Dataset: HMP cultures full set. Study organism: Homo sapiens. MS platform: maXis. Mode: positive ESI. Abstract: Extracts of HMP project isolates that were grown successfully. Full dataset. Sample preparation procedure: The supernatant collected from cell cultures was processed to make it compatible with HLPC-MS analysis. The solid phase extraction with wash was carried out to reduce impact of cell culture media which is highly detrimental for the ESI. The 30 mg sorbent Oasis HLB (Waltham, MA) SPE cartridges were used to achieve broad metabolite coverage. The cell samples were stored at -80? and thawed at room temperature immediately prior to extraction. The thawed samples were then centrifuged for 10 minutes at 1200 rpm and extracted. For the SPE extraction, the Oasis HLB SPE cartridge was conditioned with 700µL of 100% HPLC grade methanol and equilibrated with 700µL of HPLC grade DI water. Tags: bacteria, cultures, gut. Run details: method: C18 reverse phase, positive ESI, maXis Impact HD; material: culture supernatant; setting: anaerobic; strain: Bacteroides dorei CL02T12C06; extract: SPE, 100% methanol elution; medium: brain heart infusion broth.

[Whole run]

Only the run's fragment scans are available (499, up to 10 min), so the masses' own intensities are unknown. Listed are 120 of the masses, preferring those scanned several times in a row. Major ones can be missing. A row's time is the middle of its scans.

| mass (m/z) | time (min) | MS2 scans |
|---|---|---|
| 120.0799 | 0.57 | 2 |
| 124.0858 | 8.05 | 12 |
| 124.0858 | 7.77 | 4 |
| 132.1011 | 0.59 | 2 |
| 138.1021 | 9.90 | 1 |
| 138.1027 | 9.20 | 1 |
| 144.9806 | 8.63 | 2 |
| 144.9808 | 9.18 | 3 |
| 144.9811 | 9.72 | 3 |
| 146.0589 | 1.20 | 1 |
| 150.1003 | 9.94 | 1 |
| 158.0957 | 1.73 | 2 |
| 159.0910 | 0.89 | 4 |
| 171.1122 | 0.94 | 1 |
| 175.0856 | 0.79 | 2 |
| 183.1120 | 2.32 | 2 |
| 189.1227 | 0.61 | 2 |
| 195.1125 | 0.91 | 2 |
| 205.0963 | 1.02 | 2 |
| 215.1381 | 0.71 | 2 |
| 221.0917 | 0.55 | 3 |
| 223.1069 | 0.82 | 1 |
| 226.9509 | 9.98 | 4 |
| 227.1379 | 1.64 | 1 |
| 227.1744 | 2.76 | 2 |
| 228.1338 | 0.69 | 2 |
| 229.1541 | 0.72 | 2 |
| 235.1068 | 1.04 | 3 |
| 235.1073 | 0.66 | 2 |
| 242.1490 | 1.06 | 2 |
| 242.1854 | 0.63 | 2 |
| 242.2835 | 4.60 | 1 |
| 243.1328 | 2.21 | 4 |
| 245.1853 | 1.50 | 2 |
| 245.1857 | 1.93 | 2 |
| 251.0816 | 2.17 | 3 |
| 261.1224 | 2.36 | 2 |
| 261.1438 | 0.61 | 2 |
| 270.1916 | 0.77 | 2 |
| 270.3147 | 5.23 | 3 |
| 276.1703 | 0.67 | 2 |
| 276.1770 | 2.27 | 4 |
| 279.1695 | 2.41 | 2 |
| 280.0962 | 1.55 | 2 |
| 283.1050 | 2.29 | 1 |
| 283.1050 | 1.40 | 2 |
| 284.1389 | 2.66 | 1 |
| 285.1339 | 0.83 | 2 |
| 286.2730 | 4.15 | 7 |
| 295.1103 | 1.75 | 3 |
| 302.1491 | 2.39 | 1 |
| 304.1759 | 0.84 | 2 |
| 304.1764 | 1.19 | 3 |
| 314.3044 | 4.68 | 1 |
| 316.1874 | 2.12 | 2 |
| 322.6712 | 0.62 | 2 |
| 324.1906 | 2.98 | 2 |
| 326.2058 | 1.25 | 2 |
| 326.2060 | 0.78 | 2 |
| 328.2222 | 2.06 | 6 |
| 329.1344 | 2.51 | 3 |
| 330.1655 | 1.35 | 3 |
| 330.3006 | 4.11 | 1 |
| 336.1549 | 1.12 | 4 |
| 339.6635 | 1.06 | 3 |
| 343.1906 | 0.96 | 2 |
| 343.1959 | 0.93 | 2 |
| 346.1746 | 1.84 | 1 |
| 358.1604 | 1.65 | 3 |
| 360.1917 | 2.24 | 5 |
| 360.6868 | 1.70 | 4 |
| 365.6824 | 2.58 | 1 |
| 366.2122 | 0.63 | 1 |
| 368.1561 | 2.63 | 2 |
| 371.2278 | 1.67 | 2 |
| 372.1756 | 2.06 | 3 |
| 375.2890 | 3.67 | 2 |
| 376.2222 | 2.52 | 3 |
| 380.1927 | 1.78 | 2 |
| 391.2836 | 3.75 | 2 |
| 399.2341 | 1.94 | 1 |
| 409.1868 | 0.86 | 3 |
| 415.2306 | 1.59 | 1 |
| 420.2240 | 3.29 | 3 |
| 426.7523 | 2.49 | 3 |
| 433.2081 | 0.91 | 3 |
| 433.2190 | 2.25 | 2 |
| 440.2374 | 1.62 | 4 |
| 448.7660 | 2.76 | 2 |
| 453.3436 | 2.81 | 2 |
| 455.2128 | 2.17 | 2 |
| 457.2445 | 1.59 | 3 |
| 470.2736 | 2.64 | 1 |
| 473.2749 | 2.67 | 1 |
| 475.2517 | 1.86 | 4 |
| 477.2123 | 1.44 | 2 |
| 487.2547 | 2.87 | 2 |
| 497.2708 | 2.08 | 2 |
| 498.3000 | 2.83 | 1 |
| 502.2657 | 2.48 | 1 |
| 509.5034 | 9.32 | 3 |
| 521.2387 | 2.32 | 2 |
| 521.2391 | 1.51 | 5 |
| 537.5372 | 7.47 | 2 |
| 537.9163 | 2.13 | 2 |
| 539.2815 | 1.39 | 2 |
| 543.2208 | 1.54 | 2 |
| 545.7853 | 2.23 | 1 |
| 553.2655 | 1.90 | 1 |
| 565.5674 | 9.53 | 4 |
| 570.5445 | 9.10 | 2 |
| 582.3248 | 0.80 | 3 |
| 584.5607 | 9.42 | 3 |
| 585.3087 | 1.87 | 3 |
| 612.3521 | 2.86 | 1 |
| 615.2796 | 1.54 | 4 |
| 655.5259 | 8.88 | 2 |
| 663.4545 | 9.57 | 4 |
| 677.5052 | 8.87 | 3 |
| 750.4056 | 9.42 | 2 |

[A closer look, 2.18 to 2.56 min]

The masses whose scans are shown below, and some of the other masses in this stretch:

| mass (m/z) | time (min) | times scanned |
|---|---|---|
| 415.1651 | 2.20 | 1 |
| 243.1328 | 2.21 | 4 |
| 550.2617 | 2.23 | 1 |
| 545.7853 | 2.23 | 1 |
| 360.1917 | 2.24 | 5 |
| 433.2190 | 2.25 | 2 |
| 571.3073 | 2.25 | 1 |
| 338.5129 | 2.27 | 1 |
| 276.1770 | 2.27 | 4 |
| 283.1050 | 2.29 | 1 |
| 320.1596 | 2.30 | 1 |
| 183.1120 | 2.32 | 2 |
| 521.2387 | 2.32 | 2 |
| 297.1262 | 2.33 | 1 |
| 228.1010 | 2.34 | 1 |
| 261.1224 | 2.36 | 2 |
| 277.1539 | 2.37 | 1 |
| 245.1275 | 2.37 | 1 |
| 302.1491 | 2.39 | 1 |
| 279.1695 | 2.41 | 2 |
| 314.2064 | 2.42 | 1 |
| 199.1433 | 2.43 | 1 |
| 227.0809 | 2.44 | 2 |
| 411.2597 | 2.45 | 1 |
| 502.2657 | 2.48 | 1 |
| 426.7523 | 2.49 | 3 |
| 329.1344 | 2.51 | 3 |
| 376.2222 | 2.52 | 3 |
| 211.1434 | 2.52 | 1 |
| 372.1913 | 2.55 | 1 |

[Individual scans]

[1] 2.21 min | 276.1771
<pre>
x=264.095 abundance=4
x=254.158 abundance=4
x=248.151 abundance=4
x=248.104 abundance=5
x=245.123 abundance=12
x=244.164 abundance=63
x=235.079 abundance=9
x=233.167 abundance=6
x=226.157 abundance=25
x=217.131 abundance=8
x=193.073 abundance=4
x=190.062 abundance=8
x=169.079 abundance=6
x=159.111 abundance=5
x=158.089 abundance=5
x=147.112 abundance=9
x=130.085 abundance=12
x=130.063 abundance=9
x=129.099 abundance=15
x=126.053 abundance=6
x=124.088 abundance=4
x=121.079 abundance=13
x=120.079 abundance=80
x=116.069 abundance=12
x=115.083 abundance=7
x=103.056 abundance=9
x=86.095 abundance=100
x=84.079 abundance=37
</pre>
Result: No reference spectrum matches. No confident formula. Low-mass fragments fit 86.095 C5H12N+.

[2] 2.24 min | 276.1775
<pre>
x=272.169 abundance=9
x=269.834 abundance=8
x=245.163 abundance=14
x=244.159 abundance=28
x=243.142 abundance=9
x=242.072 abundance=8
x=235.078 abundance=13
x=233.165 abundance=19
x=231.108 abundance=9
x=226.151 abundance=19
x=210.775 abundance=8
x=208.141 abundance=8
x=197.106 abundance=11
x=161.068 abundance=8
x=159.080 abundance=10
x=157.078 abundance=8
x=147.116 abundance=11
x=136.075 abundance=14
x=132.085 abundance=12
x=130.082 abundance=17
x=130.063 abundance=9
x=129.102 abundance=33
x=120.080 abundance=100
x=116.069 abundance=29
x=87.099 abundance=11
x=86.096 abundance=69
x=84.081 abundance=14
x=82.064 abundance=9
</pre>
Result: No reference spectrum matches. No confident formula. Low-mass fragments fit 147.116 C11H15+, 120.080 C8H10N+, 116.069 C5H10NO2+, 86.096 C5H12N+, 84.081 C5H10N+.

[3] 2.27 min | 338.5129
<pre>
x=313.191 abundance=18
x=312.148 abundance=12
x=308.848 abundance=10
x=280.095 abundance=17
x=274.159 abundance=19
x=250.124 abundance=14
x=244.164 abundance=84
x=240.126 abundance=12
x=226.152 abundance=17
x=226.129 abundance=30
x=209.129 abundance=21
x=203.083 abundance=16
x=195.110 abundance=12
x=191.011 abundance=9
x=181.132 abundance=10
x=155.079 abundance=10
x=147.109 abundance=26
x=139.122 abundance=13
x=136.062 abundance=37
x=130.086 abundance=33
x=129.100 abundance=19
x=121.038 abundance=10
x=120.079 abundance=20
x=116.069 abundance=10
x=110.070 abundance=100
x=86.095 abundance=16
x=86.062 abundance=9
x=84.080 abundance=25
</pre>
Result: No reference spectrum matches. No confident formula. Low-mass fragments fit 116.069 C5H10NO2+, 84.080 C5H10N+.

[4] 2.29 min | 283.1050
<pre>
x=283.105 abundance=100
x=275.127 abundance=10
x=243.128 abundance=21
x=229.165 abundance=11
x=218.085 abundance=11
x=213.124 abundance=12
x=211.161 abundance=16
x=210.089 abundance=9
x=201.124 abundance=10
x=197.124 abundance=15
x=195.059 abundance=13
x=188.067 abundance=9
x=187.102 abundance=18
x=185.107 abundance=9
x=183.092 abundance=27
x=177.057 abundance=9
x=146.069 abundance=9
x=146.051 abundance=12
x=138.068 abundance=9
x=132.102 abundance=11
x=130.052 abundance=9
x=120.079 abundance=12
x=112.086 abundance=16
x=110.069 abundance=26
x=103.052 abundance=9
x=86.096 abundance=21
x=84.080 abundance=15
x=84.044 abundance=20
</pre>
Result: Likely formula C14H16N2O3 ([M+Na]+, ion C14H16N2NaO3+). This ion alone may not settle the call.
Annotated peaks:
- 84.044: C4H6NO+ loss of C10H10NNaO2
- 84.080: C5H10N+ loss of C9H6NNaO3
- 86.096: C5H12N+ loss of C9H4NNaO3
- 120.079: C6H11NNa+ loss of C8H5NO3
- 130.052: C8H6N2+•
- 138.068: C8H10O2+•
- 177.057: C13H7N+•
- 183.092: C12H11N2+ loss of C2H5NaO3
- 185.107: C12H13N2+ loss of C2H3NaO3
- 188.067: C9H11NNaO2+ loss of C5H5NO
- 210.089: C12H13NNaO+ loss of C2H3NO2
- 283.105: precursor

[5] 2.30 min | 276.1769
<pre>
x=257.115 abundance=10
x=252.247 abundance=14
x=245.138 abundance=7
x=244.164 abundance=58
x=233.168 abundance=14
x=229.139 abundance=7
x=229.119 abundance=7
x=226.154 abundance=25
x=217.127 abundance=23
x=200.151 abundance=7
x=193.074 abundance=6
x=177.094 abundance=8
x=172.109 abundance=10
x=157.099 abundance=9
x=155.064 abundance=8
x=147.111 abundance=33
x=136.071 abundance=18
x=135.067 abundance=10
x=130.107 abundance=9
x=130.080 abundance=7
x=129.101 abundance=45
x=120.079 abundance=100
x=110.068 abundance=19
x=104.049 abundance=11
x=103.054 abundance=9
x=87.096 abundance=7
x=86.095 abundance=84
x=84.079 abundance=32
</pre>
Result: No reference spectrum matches. No confident formula. Low-mass fragments fit 104.049 C7H6N+, 103.054 C8H7+, 86.095 C5H12N+.

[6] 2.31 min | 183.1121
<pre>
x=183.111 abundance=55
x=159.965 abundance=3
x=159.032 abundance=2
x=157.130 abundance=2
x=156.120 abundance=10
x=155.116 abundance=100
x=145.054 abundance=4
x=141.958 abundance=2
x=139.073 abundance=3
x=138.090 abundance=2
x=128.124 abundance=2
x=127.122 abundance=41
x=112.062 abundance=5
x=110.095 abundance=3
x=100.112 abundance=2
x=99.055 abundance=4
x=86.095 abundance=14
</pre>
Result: Composition C9H15N2O2+; not identified further. This scan alone may not settle the call.

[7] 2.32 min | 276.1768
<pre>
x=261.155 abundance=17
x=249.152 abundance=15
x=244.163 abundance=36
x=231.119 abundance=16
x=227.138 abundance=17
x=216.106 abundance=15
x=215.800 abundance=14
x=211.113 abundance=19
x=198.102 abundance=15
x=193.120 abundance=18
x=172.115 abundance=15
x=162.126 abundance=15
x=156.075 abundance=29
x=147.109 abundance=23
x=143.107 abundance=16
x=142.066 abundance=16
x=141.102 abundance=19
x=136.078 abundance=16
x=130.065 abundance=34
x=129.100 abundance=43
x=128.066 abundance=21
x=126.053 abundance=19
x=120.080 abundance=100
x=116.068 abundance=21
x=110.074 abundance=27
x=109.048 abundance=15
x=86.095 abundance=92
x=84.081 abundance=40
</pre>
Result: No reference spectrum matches. No confident formula. Neutral losses: C2H7N to 231.119. Low-mass fragments fit 130.065 C9H8N+, 109.048 C3H9O4+, 86.095 C5H12N+, 84.081 C5H10N+.

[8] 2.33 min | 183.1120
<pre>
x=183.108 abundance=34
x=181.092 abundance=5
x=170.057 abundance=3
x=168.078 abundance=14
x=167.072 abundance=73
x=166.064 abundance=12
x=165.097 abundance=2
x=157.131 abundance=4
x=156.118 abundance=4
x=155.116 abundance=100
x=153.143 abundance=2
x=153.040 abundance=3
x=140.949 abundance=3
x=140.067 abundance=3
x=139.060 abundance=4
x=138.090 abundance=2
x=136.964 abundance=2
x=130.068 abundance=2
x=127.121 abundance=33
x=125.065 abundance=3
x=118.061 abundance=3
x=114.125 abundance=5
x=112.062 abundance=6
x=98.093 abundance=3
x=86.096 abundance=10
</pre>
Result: Composition C9H15N2O2+; not identified further. This scan alone may not settle the call.

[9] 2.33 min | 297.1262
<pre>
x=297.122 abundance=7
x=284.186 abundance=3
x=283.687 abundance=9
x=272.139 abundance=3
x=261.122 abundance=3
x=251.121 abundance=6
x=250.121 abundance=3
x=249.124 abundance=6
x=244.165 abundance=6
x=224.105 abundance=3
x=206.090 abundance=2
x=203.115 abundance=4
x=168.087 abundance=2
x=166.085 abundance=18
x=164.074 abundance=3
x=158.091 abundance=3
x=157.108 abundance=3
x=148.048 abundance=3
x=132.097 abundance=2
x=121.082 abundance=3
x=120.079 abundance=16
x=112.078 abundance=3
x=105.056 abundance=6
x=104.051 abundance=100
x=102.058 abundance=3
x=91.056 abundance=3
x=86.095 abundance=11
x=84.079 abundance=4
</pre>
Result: Best ion formula, uncertain: C14H21N2O3S+. This scan alone may not settle the call.

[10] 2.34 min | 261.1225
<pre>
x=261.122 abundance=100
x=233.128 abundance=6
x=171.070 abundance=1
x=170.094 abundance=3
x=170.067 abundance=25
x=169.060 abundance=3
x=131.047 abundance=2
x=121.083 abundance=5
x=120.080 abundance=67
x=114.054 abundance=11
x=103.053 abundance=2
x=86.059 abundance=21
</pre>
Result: Appears at about the same time as scan 4, and together they fit one molecule, C14H16N2O3, as [M+Na]+ there and [M+H]+ here. Formula C14H16N2O3, ion [M+H]+. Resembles cyclo(Phe-4-Hyp) (O=C1NC(Cc2ccccc2)C(=O)N2CC(O)CC12) but not peak for peak; possibly an isomer.
Annotated peaks:
- 103.053: C8H7+ loss of C6H10N2O3
- 114.054: C5H8NO2+ loss of C9H9NO
- 120.080: C8H10N+ loss of C6H7NO3
- 170.067: C7H10N2O3+•
- 233.128: C13H17N2O2+ loss of CO
- 261.122: precursor

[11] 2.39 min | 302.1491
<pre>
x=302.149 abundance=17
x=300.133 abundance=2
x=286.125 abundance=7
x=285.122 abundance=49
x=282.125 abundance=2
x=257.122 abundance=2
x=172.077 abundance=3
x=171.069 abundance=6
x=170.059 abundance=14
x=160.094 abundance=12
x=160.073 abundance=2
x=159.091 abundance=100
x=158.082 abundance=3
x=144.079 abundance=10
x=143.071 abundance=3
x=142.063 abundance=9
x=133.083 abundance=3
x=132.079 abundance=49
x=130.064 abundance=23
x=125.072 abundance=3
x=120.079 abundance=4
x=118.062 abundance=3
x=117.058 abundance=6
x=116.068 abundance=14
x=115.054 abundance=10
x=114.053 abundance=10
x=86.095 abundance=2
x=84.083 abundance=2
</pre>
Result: Likely trp-pro, NC(Cc1c[nH]c2ccccc12)C(=O)N1CCCC1C(=O)O or a close isomer (C16H19N3O3, [M+H]+). Likely class: Carboxylic acids and derivatives.
Annotated peaks:
- 115.054: C9H7+ loss of C7H13N3O3
- 130.064: C9H8N+ loss of C7H12N2O3
- 132.079: C9H10N+ loss of C7H10N2O3
- 144.079: C10H10N+ loss of C6H10N2O3
- 159.091: C10H11N2+ loss of C6H9NO3
- 170.059: C11H8NO+ loss of C5H12N2O2
- 285.122: C16H17N2O3+ loss of NH3
- 302.149: precursor

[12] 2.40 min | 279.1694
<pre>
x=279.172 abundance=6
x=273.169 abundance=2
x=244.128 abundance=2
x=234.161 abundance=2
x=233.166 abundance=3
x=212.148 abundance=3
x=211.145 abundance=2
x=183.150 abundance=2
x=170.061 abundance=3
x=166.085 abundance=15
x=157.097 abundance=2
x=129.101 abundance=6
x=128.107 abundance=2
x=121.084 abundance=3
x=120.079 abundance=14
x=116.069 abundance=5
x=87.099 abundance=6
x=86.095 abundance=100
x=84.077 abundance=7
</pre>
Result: Tentatively H-Leu-Phe-OH, CC(C)CC(N)C(=O)NC(Cc1ccccc1)C(=O)O or a related isomer (C15H22N2O3, [M+H]+).
Ranked candidates for C15H22N2O3 [M+H]+:
- H-Leu-Phe-OH, CC(C)CC(N)C(=O)NC(Cc1ccccc1)C(=O)O 0.08
- H-Ile-Phe, CCC(C)C(N)C(=O)NC(Cc1ccccc1)C(=O)O 0.07
- none of these 0.85
Annotated peaks:
- 86.095: C5H12N+ loss of C10H11NO3
- 116.069: C5H10NO2+ loss of C10H13NO
- 120.079: C8H10N+ loss of C7H13NO3
- 129.101: C6H13N2O+ loss of C9H10O2
- 166.085: C9H12NO2+ loss of C6H11NO
- 279.172: precursor

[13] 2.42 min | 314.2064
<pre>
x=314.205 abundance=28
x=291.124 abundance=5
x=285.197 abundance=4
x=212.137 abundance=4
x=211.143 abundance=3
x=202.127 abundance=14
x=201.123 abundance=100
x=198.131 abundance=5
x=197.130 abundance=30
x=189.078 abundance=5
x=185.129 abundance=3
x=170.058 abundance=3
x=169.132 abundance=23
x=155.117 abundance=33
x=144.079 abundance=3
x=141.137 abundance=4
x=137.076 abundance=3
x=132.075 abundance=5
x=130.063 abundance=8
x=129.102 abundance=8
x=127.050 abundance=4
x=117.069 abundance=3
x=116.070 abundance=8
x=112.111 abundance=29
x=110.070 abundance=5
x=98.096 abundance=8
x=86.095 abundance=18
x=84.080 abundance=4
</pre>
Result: Composition C15H28N3O4+; not identified further. This scan alone may not settle the call.
Annotated peaks:
- 86.095: C5H12N+
- 98.096: C6H12N+
- 112.111: C7H14N+
- 116.070: C5H10NO2+ loss of C10H18N2O2
- 127.050: C5H7N2O2+ loss of C10H21NO2
- 129.102: C6H13N2O+ loss of C9H15NO3
- 132.075: C4H10N3O2+ loss of C11H18O2
- 155.117: C8H15N2O+ loss of C7H13NO3
- 169.132: C9H17N2O+ loss of C6H11NO3
- 201.123: C9H17N2O3+ loss of C6H11NO
- 314.205: precursor

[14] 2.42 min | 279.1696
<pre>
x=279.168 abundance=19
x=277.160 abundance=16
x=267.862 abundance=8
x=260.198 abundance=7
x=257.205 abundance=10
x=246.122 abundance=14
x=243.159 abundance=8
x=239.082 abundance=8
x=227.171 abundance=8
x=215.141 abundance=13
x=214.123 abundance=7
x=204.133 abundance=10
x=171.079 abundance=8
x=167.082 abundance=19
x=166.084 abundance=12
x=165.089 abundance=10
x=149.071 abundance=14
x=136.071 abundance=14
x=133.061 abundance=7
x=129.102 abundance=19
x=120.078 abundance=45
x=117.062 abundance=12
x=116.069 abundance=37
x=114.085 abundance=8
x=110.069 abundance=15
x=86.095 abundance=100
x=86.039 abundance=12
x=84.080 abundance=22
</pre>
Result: Composition C15H23N2O3+; not identified further. This scan alone may not settle the call.

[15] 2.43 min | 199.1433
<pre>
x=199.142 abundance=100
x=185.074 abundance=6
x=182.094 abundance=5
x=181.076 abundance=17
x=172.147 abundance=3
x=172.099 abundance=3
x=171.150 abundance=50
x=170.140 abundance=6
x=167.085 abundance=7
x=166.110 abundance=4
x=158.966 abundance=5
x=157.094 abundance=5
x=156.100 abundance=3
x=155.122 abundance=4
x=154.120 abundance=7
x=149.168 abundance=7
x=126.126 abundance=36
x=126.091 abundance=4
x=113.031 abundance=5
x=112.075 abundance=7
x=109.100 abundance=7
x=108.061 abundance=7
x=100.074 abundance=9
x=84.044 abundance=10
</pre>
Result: Best ion formula, uncertain: C10H19N2O2+. This ion alone may not settle the call.

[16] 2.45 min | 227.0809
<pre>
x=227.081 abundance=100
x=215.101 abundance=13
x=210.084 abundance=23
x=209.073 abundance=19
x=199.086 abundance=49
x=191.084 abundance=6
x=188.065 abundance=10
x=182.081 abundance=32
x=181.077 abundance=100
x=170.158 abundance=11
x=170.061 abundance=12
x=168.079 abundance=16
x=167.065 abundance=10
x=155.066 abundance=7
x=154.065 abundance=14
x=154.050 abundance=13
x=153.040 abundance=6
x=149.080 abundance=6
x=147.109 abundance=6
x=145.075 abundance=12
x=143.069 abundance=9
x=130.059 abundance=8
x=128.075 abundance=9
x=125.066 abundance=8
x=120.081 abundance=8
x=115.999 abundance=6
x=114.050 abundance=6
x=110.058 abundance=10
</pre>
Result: Likely formula C13H10N2O2 ([M+H]+, ion C13H11N2O2+).
Annotated peaks:
- 145.075: C9H9N2+ loss of C4H2O2
- 154.065: C11H8N+ loss of C2H3NO2
- 181.077: C12H9N2+ loss of CH2O2
- 199.086: C12H11N2O+ loss of CO
- 227.081: precursor

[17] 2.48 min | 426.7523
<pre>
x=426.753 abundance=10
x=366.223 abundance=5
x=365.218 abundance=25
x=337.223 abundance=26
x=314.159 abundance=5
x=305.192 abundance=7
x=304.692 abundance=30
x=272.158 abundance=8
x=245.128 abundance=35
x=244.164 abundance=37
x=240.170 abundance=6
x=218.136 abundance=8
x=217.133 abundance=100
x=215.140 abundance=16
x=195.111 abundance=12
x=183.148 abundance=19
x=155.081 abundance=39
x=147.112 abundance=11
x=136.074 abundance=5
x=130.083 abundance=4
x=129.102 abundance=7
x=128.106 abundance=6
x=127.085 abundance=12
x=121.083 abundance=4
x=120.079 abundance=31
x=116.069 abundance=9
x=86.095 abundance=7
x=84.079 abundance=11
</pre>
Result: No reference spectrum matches. No confident formula. Low-mass fragments fit 147.112 C6H15N2O2+, 86.095 C5H12N+.

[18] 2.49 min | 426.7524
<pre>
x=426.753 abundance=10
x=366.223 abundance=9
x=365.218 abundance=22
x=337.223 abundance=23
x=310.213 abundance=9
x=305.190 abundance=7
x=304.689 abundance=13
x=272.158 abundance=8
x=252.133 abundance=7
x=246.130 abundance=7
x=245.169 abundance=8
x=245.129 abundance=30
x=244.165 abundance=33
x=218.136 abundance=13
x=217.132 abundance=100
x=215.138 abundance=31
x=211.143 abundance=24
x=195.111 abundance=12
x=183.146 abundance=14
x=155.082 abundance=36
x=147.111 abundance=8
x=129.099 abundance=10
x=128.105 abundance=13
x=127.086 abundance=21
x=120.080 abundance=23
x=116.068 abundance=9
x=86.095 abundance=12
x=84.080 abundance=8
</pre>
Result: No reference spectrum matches. No confident formula. Low-mass fragments fit 86.095 C5H12N+, 84.080 C5H10N+.

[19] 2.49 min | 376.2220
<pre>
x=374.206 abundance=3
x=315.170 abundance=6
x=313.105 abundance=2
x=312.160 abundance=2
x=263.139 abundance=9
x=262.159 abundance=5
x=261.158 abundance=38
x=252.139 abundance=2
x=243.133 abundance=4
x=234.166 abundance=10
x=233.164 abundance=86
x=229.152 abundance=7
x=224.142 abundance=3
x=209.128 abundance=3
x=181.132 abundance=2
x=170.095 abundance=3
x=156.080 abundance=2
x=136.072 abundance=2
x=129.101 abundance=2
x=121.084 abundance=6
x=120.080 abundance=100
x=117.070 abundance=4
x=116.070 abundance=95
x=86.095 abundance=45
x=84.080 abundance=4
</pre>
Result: Tentatively Leu-Phe-Pro, CC(C)CC(N)C(=O)NC(Cc1ccccc1)C(=O)N1CCCC1C(=O)O or a related isomer (C20H29N3O4, [M+H]+).
Ranked candidates for C20H29N3O4 [M+H]+:
- Leu-Phe-Pro, CC(C)CC(N)C(=O)NC(Cc1ccccc1)C(=O)N1CCCC1C(=O)O 0.25
- Ile-Phe-Pro, CCC(C)C(N)C(=O)NC(Cc1ccccc1)C(=O)N1CCCC1C(=O)O 0.09
- Phe-Leu-Pro, CC(C)CC(NC(=O)C(N)Cc1ccccc1)C(=O)N1CCCC1C(=O)O 0.04
- Phe-Ile-Pro, CCC(C)C(NC(=O)C(N)Cc1ccccc1)C(=O)N1CCCC1C(=O)O 0.04
- none of these 0.58
Annotated peaks:
- 84.080: C5H10N+
- 86.095: C5H12N+
- 116.070: C5H10NO2+
- 120.080: C8H10N+
- 233.164: C14H21N2O+ loss of C6H9NO3
- 261.158: C15H21N2O2+ loss of C5H9NO2
- 263.139: C14H19N2O3+ loss of C6H11NO
- 315.170: C18H23N2O3+ loss of C2H7NO

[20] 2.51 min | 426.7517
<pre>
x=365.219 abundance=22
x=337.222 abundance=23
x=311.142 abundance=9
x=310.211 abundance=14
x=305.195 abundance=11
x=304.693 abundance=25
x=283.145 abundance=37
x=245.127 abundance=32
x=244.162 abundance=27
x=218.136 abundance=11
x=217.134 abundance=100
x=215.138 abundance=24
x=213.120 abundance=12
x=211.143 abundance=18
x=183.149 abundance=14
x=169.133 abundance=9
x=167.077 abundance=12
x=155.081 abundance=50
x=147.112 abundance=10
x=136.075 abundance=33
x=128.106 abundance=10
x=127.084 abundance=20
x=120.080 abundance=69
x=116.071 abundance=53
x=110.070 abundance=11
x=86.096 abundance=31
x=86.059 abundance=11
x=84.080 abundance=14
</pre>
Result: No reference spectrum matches. No confident formula. Low-mass fragments fit 147.112 C6H15N2O2+, 116.071 C5H10NO2+, 86.096 C5H12N+, 86.059 C4H8NO+, 84.080 C5H10N+.

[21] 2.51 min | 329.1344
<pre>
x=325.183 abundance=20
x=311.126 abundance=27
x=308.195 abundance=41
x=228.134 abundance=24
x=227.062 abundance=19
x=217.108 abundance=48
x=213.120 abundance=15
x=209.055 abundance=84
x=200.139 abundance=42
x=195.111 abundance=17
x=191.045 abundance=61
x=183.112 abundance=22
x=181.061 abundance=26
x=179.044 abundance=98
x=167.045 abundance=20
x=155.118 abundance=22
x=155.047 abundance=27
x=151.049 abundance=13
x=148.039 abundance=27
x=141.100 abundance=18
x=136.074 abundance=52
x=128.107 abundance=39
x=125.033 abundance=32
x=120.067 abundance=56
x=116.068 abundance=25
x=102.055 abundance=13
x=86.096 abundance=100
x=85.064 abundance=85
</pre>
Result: Best ion formula, uncertain: C14H21N2O7+.
Annotated peaks:
- 85.064: C5H9O+
- 86.096: C5H12N+
- 102.055: C4H8NO2+
- 120.067: C7H8N2+•
- 128.107: C7H14NO+
- 136.074: C8H10NO+ loss of C6H11NO6
- 148.039: C8H6NO2+ loss of C6H15NO5
- 151.049: C7H7N2O2+ loss of C7H14O5
- 155.118: C8H15N2O+ loss of C6H6O6
- 167.045: C7H7N2O3+ loss of C7H14O4
- 179.044: C8H7N2O3+ loss of C6H14O4
- 181.061: C8H9N2O3+ loss of C6H12O4
- 183.112: C9H15N2O2+ loss of C5H6O5
- 195.111: C10H15N2O2+ loss of C4H6O5
- 209.055: C9H9N2O4+ loss of C5H12O3
- 217.108: C10H17O5+ loss of C4H4N2O2

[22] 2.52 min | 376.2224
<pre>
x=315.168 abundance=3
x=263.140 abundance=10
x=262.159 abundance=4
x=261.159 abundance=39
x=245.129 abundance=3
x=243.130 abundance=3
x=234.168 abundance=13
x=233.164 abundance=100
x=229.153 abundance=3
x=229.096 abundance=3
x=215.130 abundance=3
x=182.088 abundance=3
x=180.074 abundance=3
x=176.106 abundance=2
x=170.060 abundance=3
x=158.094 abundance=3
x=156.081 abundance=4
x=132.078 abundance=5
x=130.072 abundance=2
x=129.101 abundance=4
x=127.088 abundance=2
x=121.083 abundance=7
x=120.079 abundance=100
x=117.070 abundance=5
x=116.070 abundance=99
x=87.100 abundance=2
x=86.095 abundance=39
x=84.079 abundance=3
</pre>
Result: Tentatively Leu-Phe-Pro, CC(C)CC(N)C(=O)NC(Cc1ccccc1)C(=O)N1CCCC1C(=O)O or a related isomer (C20H29N3O4, [M+H]+).
Ranked candidates for C20H29N3O4 [M+H]+:
- Leu-Phe-Pro, CC(C)CC(N)C(=O)NC(Cc1ccccc1)C(=O)N1CCCC1C(=O)O 0.25
- Ile-Phe-Pro, CCC(C)C(N)C(=O)NC(Cc1ccccc1)C(=O)N1CCCC1C(=O)O 0.09
- Phe-Leu-Pro, CC(C)CC(NC(=O)C(N)Cc1ccccc1)C(=O)N1CCCC1C(=O)O 0.04
- Phe-Ile-Pro, CCC(C)C(NC(=O)C(N)Cc1ccccc1)C(=O)N1CCCC1C(=O)O 0.04
- none of these 0.58
Annotated peaks:
- 86.095: C5H12N+
- 116.070: C5H10NO2+
- 120.079: C8H10N+
- 129.101: C6H13N2O+
- 156.081: C11H10N+
- 233.164: C14H21N2O+ loss of C6H9NO3
- 261.159: C15H21N2O2+ loss of C5H9NO2
- 263.140: C14H19N2O3+ loss of C6H11NO

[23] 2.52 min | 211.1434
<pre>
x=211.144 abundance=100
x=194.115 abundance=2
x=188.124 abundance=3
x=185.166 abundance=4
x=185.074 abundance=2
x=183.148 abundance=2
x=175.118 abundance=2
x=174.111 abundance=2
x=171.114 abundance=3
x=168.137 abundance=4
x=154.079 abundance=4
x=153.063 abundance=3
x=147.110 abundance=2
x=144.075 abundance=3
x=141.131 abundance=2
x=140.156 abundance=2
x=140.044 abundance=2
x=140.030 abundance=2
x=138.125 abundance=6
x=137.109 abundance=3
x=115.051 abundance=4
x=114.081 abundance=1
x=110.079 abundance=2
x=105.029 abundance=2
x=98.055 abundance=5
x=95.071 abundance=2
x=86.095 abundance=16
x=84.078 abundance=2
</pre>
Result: Likely formula C11H18N2O2 ([M+H]+, ion C11H19N2O2+).

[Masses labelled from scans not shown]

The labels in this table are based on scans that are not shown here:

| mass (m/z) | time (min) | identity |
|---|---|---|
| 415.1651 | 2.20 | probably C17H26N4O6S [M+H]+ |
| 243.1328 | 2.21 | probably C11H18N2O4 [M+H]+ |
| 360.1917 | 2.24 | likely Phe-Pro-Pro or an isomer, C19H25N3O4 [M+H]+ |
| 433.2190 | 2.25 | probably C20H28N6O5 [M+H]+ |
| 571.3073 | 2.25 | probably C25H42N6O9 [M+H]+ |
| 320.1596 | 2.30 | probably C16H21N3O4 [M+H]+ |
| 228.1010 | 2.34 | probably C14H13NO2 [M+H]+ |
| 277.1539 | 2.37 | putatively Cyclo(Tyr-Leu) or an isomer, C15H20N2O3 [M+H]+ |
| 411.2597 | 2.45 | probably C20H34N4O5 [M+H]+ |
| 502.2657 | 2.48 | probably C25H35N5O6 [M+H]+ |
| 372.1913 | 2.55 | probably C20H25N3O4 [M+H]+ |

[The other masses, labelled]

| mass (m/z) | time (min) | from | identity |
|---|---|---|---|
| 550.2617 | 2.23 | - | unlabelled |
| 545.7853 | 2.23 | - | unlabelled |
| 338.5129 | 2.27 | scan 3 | unlabelled |
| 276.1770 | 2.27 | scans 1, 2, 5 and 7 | unlabelled |
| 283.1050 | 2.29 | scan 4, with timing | probably [M+Na]+ of the molecule that gives 261.1224 (tentatively cyclo(Phe-4-Hyp) or an isomer) |
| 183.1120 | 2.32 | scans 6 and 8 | probably C9H15N2O2+ |
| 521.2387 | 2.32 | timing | probably [2M+H]+ of the molecule that gives 261.1224 (tentatively cyclo(Phe-4-Hyp) or an isomer) |
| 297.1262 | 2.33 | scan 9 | tentatively C14H21N2O3S+ |
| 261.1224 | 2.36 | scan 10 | tentatively cyclo(Phe-4-Hyp) or an isomer, C14H16N2O3 [M+H]+ |
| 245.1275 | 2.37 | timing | probably [M+NH4]+ of the molecule that gives 228.1010 (C14H13NO2) |
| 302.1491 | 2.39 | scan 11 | likely trp-pro or an isomer, C16H19N3O3 [M+H]+ |
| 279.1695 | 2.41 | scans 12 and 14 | tentatively H-Leu-Phe-OH or an isomer, C15H22N2O3 [M+H]+ |
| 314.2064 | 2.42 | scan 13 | probably C15H28N3O4+ |
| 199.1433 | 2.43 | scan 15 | tentatively C10H19N2O2+ |
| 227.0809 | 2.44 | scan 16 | probably C13H10N2O2 [M+H]+ |
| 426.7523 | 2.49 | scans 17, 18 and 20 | unlabelled |
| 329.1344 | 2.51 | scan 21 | tentatively C14H21N2O7+ |
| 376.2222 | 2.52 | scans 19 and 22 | tentatively Leu-Phe-Pro or an isomer, C20H29N3O4 [M+H]+ |
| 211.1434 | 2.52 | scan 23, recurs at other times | probably C11H18N2O2 [M+H]+ (perhaps background, or a peak's tail) |

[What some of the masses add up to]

- At 2.34 min, 2 masses probably come from one molecule, C14H13NO2: 228.1010 [M+H]+ and 245.1275 [M+NH4]+.
- At 2.36 min, 3 masses probably come from one molecule, tentatively cyclo(Phe-4-Hyp) or an isomer (C14H16N2O3): 261.1224 [M+H]+, 283.1050 [M+Na]+ and 521.2387 [2M+H]+.